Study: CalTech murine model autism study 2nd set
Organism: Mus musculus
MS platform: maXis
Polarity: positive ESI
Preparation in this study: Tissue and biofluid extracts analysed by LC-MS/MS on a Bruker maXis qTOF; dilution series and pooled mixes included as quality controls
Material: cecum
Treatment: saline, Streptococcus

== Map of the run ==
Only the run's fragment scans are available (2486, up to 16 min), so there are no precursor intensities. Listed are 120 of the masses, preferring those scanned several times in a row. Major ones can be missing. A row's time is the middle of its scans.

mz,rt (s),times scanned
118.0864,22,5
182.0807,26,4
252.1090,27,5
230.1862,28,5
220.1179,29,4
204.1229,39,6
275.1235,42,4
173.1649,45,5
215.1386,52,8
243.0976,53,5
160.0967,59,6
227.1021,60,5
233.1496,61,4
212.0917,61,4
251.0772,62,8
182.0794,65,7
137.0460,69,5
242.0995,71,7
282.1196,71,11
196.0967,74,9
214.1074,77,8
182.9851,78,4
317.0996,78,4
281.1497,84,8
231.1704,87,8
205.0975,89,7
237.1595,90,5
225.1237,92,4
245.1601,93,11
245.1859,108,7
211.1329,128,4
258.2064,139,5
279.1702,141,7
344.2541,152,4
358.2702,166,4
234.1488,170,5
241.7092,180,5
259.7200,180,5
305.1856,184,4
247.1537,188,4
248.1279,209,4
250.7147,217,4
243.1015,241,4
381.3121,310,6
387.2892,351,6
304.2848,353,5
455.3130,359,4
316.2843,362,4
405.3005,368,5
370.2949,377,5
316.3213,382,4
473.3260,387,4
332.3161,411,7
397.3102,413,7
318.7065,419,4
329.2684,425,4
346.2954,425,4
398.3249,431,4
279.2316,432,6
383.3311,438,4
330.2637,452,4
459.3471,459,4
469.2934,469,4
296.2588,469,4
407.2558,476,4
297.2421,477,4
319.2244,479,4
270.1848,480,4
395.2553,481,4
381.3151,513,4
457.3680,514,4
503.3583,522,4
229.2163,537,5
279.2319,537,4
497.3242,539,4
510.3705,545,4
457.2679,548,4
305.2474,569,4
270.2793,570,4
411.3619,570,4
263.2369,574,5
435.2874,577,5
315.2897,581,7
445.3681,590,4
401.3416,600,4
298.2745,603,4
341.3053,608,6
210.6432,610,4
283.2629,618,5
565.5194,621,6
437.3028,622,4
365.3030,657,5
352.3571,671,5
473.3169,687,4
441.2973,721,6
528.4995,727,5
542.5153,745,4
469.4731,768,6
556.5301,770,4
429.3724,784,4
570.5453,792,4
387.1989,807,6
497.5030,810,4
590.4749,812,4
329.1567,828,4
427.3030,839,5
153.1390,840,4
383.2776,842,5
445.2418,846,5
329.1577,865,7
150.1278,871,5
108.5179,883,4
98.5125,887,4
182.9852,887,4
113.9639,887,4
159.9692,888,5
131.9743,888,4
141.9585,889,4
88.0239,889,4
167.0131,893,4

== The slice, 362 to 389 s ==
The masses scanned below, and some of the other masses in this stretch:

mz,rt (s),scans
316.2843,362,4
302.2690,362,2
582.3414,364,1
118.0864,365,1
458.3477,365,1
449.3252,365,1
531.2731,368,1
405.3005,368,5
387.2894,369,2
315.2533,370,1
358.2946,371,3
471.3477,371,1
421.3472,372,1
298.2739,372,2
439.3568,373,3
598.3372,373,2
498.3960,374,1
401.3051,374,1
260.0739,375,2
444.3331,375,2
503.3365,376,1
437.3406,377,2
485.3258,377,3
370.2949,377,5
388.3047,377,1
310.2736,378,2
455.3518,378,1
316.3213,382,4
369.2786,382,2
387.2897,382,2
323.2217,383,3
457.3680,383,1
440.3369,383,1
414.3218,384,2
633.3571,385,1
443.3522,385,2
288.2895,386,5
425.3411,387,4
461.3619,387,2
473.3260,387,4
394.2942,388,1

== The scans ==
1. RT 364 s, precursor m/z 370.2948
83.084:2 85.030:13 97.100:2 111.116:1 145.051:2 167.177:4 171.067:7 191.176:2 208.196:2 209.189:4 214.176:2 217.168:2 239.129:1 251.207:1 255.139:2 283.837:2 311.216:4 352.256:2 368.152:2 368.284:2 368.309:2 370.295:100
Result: Best ion formula, uncertain: C21H40NO4+.

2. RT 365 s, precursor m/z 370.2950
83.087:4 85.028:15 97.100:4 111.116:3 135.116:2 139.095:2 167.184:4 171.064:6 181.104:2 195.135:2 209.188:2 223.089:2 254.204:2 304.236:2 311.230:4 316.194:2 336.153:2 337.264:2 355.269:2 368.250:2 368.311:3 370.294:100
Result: Best ion formula, uncertain: C21H40NO4+.
Annotated peaks:
  85.028 C4H5O2+
  97.100 C7H13+
  111.116 C8H15+
  135.116 C10H15+
  171.064 C8H11O4+ (loss of C13H29N)
  337.264 C20H35NO3+•
  370.294 C21H40NO4+ precursor

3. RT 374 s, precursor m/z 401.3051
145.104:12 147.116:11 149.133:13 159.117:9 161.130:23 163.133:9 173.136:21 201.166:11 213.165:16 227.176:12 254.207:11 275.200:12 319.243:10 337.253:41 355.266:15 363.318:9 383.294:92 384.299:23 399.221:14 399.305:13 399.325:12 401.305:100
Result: The ion is C26H41O3+. Likely class: Steroids and steroid derivatives.
Annotated peaks:
  147.116 C11H15+
  149.133 C11H17+
  159.117 C12H15+
  163.133 C8H19O3+
  201.166 C15H21+
  213.165 C16H21+ (loss of C10H20O3)
  275.200 C18H27O2+ (loss of C8H14O)
  319.243 C24H31+
  337.253 C24H33O+
  355.266 C24H35O2+ (loss of C2H6O)
  383.294 C26H39O2+ (loss of H2O)
  401.305 C26H41O3+ precursor

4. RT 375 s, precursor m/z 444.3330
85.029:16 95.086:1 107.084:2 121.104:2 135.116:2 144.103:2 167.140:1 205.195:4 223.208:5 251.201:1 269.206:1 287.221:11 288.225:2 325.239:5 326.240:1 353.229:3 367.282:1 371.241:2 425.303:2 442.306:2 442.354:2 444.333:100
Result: acylcarnitine; CAR 17:1;O2; C24H45NO6; [M+H]+. The places of the oxygens and of any double bond are not determined.
Annotated peaks:
  85.029 C4H5O2+
  95.086 C7H11+
  135.116 C10H15+
  144.103 C7H14NO2+
  205.195 C15H25+
  223.208 C15H27O+
  251.201 C16H27O2+ (loss of C8H19NO4)
  287.221 C16H31O4+ (loss of C8H15NO2)
  325.239 C19H33O4+ (loss of C5H13NO2)
  371.241 C20H35O6+ (loss of C4H11N)
  444.333 C24H46NO6+ precursor

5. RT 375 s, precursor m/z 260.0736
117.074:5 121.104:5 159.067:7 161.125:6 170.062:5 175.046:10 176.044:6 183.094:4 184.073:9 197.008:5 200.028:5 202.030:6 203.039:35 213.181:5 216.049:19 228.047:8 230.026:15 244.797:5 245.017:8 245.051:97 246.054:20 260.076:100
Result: Likely formula C14H13NO2S ([M+H]+, ion C14H14NO2S+). This scan alone may not settle the call.
Annotated peaks:
  175.046 C10H9NS+•
  216.049 C12H10NOS+ (loss of C2H4O)
  228.047 C13H10NOS+ (loss of CH4O)
  230.026 C12H8NO2S+ (loss of C2H6)
  245.051 C13H11NO2S+•
  260.076 C14H14NO2S+ precursor

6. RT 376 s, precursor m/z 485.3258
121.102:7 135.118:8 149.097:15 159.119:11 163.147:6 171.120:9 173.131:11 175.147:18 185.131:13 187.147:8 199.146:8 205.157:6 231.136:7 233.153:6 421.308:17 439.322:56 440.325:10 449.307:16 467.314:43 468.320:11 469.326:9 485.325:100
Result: Likely formula C30H44O5 ([M+H]+, ion C30H45O5+). Likely class: Prenol lipids.
Annotated peaks:
  121.102 C9H13+
  135.118 C10H15+
  149.097 C10H13O+
  163.147 C12H19+
  175.147 C13H19+
  185.131 C14H17+
  187.147 C14H19+
  233.153 C15H21O2+
  421.308 C29H41O2+ (loss of CH2O2 + H2O)
  439.322 C29H43O3+ (loss of CH2O2)
  449.307 C30H41O3+ (loss of 2 H2O)
  467.314 C30H43O4+ (loss of H2O)
  485.325 C30H45O5+ precursor

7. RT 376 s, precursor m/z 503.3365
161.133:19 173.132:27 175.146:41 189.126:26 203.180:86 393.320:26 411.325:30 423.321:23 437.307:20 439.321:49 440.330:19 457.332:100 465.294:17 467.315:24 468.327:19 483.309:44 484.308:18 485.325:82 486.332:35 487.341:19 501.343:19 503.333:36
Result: Likely Medicagenic acid, CC1(C)CCC2(C(=O)O)CCC3(C)C(=CCC4C5(C)CC(O)C(O)C(C)(C(=O)O)C5CCC43C)C2C1 or a close isomer (C30H46O6, [M+H]+).
Annotated peaks:
  161.133 C12H17+
  173.132 C13H17+
  203.180 C15H23+
  411.325 C28H43O2+ (loss of C2H4O4)
  437.307 C29H41O3+
  439.321 C29H43O3+ (loss of CH2O2 + H2O)
  440.330 C29H44O3+•
  457.332 C29H45O4+ (loss of CH2O2)
  467.315 C30H43O4+ (loss of 2 H2O)
  468.327 C30H44O4+•
  485.325 C30H45O5+ (loss of H2O)
  486.332 C30H46O5+•
  503.333 C30H47O6+ precursor
Possible structures for C30H46O6 [M+H]+ (probability):
  Medicagenic acid, CC1(C)CCC2(C(=O)O)CCC3(C)C(=CCC4C5(C)CC(O)C(O)C(C)(C(=O)O)C5CCC43C)C2C1: 47%
  CC1CCC2(C(=O)O)CCC3(C(=O)O)C(=CCC4C5(C)CC(O)C(O)C(C)(C)C5CCC43C)C2C1C: 5%
  CC1CCC2(C(=O)O)CCC3(C)C(=CCC4C5(C)CC(O)C(O)C(C)(C(=O)O)C5CCC43C)C2C1C (in silico): 3%
  other: 45%

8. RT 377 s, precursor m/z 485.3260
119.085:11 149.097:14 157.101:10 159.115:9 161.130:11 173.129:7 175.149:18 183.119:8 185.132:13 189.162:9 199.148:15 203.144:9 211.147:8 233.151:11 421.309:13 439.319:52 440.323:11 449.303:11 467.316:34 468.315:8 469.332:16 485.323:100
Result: Comes out with scan 7, and the two masses fit one molecule, C30H46O6, as [M+H]+ there and [M+H-H2O]+ here. The ion is then C30H45O5+.
Annotated peaks:
  119.085 C9H11+
  149.097 C10H13O+
  157.101 C12H13+
  175.149 C13H19+
  183.119 C14H15+
  185.132 C14H17+
  199.148 C15H19+
  203.144 C14H19O+
  211.147 C16H19+
  421.309 C29H41O2+ (loss of CH2O2 + H2O)
  439.319 C29H43O3+ (loss of CH2O2)
  449.303 C30H41O3+ (loss of 2 H2O)
  467.316 C30H43O4+ (loss of H2O)

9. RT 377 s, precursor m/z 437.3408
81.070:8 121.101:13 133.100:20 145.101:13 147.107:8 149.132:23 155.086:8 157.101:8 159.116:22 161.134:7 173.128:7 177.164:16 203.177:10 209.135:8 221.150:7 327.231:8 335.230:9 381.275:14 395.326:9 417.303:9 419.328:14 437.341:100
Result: Best ion formula, uncertain: C30H45O2+.
Annotated peaks:
  81.070 C6H9+
  121.101 C9H13+
  133.100 C10H13+
  145.101 C11H13+
  149.132 C11H17+
  155.086 C12H11+
  157.101 C12H13+
  159.116 C12H15+
  161.134 C12H17+
  177.164 C13H21+
  327.231 C22H31O2+ (loss of C8H14)
  419.328 C30H43O+ (loss of H2O)
  437.341 C30H45O2+ precursor
Possible structures for C30H46O3 [M+H-H2O]+ (probability):
  3-Hydroxy-11-ursen-28,13-olide, CC1CCC23CCC4(C)C5(C)CCC6C(C)(C)C(O)CCC6(C)C5C=CC4(OC2=O)C3C1C: 14%
  other: 86%

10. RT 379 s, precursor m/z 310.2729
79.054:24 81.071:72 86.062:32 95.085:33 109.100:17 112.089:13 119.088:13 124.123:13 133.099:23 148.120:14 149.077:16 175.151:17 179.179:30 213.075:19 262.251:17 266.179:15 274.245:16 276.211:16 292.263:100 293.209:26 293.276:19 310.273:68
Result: Best ion formula, uncertain: C19H36NO2+. Much of the strong signal is not assigned to this ion.

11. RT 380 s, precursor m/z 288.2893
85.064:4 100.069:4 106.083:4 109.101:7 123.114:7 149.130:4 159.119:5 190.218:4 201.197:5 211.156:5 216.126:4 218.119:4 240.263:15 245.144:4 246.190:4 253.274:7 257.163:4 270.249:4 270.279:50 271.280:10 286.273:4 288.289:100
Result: Best ion formula, uncertain: C17H38NO2+.
Annotated peaks:
  85.064 C5H9O+
  109.101 C8H13+
  270.279 C17H36NO+ (loss of H2O)
  288.289 C17H38NO2+ precursor

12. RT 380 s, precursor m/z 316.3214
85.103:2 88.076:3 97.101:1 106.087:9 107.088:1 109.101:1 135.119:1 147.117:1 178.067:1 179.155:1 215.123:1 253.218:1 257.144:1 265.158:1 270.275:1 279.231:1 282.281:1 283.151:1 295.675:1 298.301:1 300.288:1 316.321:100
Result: Best ion formula, uncertain: C19H42NO2+.
Annotated peaks:
  88.076 C4H10NO+
  97.101 C7H13+
  106.087 C4H12NO2+
  109.101 C8H13+
  282.281 C18H36NO+
  300.288 C18H38NO2+ (loss of CH4)
  316.321 C19H42NO2+ precursor
Possible structures for C19H38O2 [M+NH4]+ (probability):
  FA 19:0, CCCCCCCCCCCCCCCCCCC(=O)O: 25%
  Methyl stearate, CCCCCCCCCCCCCCCCCC(=O)OC: 16%
  other: 59%

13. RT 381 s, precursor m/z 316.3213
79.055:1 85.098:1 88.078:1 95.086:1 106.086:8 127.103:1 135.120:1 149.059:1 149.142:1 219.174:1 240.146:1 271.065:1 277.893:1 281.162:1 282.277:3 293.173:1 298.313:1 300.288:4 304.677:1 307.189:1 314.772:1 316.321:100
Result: The ion is C19H42NO2+.

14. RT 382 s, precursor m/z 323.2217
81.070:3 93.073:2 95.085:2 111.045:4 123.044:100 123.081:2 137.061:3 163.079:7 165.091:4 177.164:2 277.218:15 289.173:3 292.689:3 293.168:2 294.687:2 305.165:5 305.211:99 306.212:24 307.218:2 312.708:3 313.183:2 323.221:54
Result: Likely formula C19H30O4 ([M+H]+, ion C19H31O4+).
Annotated peaks:
  123.044 C7H7O2+
  277.218 C18H29O2+ (loss of CH2O2)
  305.211 C19H29O3+ (loss of H2O)
  323.221 C19H31O4+ precursor
Possible structures for C19H30O4 [M+H]+ (probability):
  O=C(O)CCCCCCCCCCCCc1cc(O)cc(O)c1 (in silico): 17%
  other: 83%

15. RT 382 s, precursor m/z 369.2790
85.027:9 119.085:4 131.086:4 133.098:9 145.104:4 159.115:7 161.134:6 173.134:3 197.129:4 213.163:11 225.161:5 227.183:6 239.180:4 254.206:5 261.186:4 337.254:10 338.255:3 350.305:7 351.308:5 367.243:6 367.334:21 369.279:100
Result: Best ion formula, uncertain: C25H37O2+.

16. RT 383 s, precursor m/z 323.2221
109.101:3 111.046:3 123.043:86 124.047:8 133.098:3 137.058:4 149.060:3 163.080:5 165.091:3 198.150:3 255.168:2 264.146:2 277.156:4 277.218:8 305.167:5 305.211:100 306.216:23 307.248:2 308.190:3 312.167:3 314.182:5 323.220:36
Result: Likely formula C19H30O4 ([M+H]+, ion C19H31O4+).
Annotated peaks:
  123.043 C7H7O2+
  277.218 C18H29O2+ (loss of CH2O2)
  305.211 C19H29O3+ (loss of H2O)
  323.220 C19H31O4+ precursor
Possible structures for C19H30O4 [M+H]+ (probability):
  O=C(O)CCCCCCCCCCCCc1cc(O)cc(O)c1 (in silico): 17%
  other: 83%

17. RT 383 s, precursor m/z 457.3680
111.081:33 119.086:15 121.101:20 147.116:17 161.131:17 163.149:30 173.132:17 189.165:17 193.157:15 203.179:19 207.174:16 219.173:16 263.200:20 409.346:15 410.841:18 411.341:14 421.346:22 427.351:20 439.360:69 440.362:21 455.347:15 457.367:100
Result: The ion is C30H49O3+.
Annotated peaks:
  111.081 C7H11O+
  119.086 C9H11+
  121.101 C9H13+
  147.116 C11H15+
  163.149 C12H19+
  173.132 C13H17+
  189.165 C14H21+
  203.179 C15H23+
  207.174 C14H23O+
  219.173 C15H23O+
  263.200 C17H27O2+ (loss of C13H22O)
  409.346 C29H45O+ (loss of CH4O2)
  421.346 C30H45O+ (loss of 2 H2O)
  439.360 C30H47O2+ (loss of H2O)
  457.367 C30H49O3+ precursor

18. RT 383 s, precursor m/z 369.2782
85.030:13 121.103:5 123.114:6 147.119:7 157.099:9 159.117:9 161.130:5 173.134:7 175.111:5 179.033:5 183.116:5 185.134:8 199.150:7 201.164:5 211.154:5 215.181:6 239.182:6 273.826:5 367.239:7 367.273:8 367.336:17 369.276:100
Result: Best ion formula, uncertain: C25H37O2+.

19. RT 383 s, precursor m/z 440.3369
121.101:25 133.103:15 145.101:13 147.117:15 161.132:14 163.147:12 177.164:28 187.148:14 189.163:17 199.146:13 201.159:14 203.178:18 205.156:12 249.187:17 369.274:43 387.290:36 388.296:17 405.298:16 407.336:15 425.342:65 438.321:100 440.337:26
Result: Best ion formula, uncertain: C25H46NO5+.

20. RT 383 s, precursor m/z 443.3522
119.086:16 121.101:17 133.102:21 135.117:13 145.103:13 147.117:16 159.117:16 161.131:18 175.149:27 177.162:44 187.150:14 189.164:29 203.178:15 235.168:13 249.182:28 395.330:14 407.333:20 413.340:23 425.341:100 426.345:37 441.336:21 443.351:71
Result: The ion is C29H47O3+.
Annotated peaks:
  119.086 C9H11+
  121.101 C9H13+
  133.102 C10H13+
  135.117 C10H15+
  145.103 C11H13+
  147.117 C11H15+
  159.117 C12H15+
  175.149 C13H19+
  187.150 C14H19+
  189.164 C14H21+
  203.178 C15H23+
  235.168 C15H23O2+
  395.330 C28H43O+ (loss of CH4O2)
  407.333 C29H43O+ (loss of 2 H2O)
  413.340 C28H45O2+ (loss of CH2O)
  425.341 C29H45O2+ (loss of H2O)
  443.351 C29H47O3+ precursor

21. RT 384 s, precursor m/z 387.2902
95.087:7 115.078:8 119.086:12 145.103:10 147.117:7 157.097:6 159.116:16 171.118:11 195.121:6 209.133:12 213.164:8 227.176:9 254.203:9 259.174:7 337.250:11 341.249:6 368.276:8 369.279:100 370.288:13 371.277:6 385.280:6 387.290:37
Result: The ion is C25H39O3+. Likely class: Steroids and steroid derivatives.
Annotated peaks:
  95.087 C7H11+
  119.086 C9H11+
  147.117 C11H15+
  159.116 C12H15+
  171.118 C13H15+
  209.133 C16H17+
  213.164 C16H21+ (loss of C9H18O3)
  341.249 C23H33O2+ (loss of C2H6O)
  369.279 C25H37O2+ (loss of H2O)
  370.288 C25H38O2+•
  387.290 C25H39O3+ precursor

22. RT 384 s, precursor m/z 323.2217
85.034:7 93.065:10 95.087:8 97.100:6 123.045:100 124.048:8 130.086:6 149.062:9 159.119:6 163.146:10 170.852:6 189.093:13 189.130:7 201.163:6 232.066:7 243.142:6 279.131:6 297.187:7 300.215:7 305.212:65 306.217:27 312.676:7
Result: Likely formula C19H30O4 ([M+H]+, ion C19H31O4+).
Annotated peaks:
  95.087 C7H11+
  97.100 C7H13+
  123.045 C7H7O2+
  201.163 C15H21+ (loss of C4H10O4)
  305.212 C19H29O3+ (loss of H2O)
Possible structures for C19H30O4 [M+H]+ (probability):
  1-(3,5-dihydroxyphenyl)-12-hydroxytridecan-2-one, CC(O)CCCCCCCCCC(=O)Cc1cc(O)cc(O)c1: 13%
  other: 87%

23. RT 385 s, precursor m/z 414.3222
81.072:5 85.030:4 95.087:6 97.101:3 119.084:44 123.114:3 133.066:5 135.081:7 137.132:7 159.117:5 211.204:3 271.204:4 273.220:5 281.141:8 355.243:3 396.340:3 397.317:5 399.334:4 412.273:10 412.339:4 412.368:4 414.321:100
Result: Best ion formula, uncertain: C23H44NO5+. This scan alone may not settle the call.

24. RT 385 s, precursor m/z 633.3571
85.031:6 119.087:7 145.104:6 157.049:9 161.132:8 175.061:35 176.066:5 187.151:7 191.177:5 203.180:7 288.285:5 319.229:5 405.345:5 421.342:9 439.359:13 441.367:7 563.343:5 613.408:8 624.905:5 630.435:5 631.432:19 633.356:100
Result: Small ions: 119.087 C9H11+. Formula: undetermined. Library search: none.

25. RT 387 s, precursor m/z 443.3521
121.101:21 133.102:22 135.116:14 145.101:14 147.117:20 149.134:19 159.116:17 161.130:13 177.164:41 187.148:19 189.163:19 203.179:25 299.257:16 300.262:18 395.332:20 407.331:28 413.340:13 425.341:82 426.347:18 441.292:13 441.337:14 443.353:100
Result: The ion is C29H47O3+.
Annotated peaks:
  121.101 C9H13+
  133.102 C10H13+
  135.116 C10H15+
  145.101 C11H13+
  147.117 C11H15+
  159.116 C12H15+
  177.164 C13H21+
  187.148 C14H19+
  189.163 C14H21+
  203.179 C15H23+
  299.257 C18H35O3+ (loss of C11H12)
  395.332 C28H43O+ (loss of CH4O2)
  407.331 C29H43O+ (loss of 2 H2O)
  413.340 C28H45O2+ (loss of CH2O)
  425.341 C29H45O2+ (loss of H2O)
  443.353 C29H47O3+ precursor

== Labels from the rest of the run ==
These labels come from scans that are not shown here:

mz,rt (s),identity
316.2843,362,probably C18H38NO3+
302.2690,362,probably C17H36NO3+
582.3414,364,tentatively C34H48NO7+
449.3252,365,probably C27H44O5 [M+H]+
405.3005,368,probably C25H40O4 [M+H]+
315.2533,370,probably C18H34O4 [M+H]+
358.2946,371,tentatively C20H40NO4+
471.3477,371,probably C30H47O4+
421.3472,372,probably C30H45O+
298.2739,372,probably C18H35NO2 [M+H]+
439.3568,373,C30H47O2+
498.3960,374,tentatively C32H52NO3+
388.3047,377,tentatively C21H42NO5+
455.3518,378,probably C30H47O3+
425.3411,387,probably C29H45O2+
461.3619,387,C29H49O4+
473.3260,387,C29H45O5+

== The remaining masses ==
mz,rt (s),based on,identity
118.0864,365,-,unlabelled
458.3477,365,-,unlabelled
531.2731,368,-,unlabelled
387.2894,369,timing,probably [M+H-H2O]+ of the molecule that gives 405.3005 (C25H40O4)
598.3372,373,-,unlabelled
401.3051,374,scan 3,C26H41O3+
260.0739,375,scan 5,probably C14H13NO2S [M+H]+
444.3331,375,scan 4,"CAR 17:1;O2, C24H45NO6 [M+H]+"
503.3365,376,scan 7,"likely Medicagenic acid or an isomer, C30H46O6 [M+H]+"
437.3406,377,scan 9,tentatively C30H45O2+
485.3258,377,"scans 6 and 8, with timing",probably [M+H-H2O]+ of the molecule that gives 503.3365 (likely Medicagenic acid or an isomer)
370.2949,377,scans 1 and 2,tentatively C21H40NO4+
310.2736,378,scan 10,tentatively C19H36NO2+ (the spectrum may be mixed)
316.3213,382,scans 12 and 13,tentatively C19H42NO2+
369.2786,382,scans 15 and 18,tentatively C25H37O2+
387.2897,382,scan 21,C25H39O3+
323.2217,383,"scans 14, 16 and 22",probably C19H30O4 [M+H]+
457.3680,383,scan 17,C30H49O3+
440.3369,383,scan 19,tentatively C25H46NO5+
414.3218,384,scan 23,tentatively C23H44NO5+
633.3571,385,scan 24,unlabelled
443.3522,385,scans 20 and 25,C29H47O3+
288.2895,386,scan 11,tentatively C17H38NO2+
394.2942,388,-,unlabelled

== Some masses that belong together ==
- At 368 s, 2 masses probably come from one molecule, C25H40O4: 405.3005 [M+H]+ and 387.2894 [M+H-H2O]+.
- At 376 s, 2 masses probably come from one molecule, likely Medicagenic acid or an isomer (C30H46O6): 503.3365 [M+H]+ and 485.3258 [M+H-H2O]+.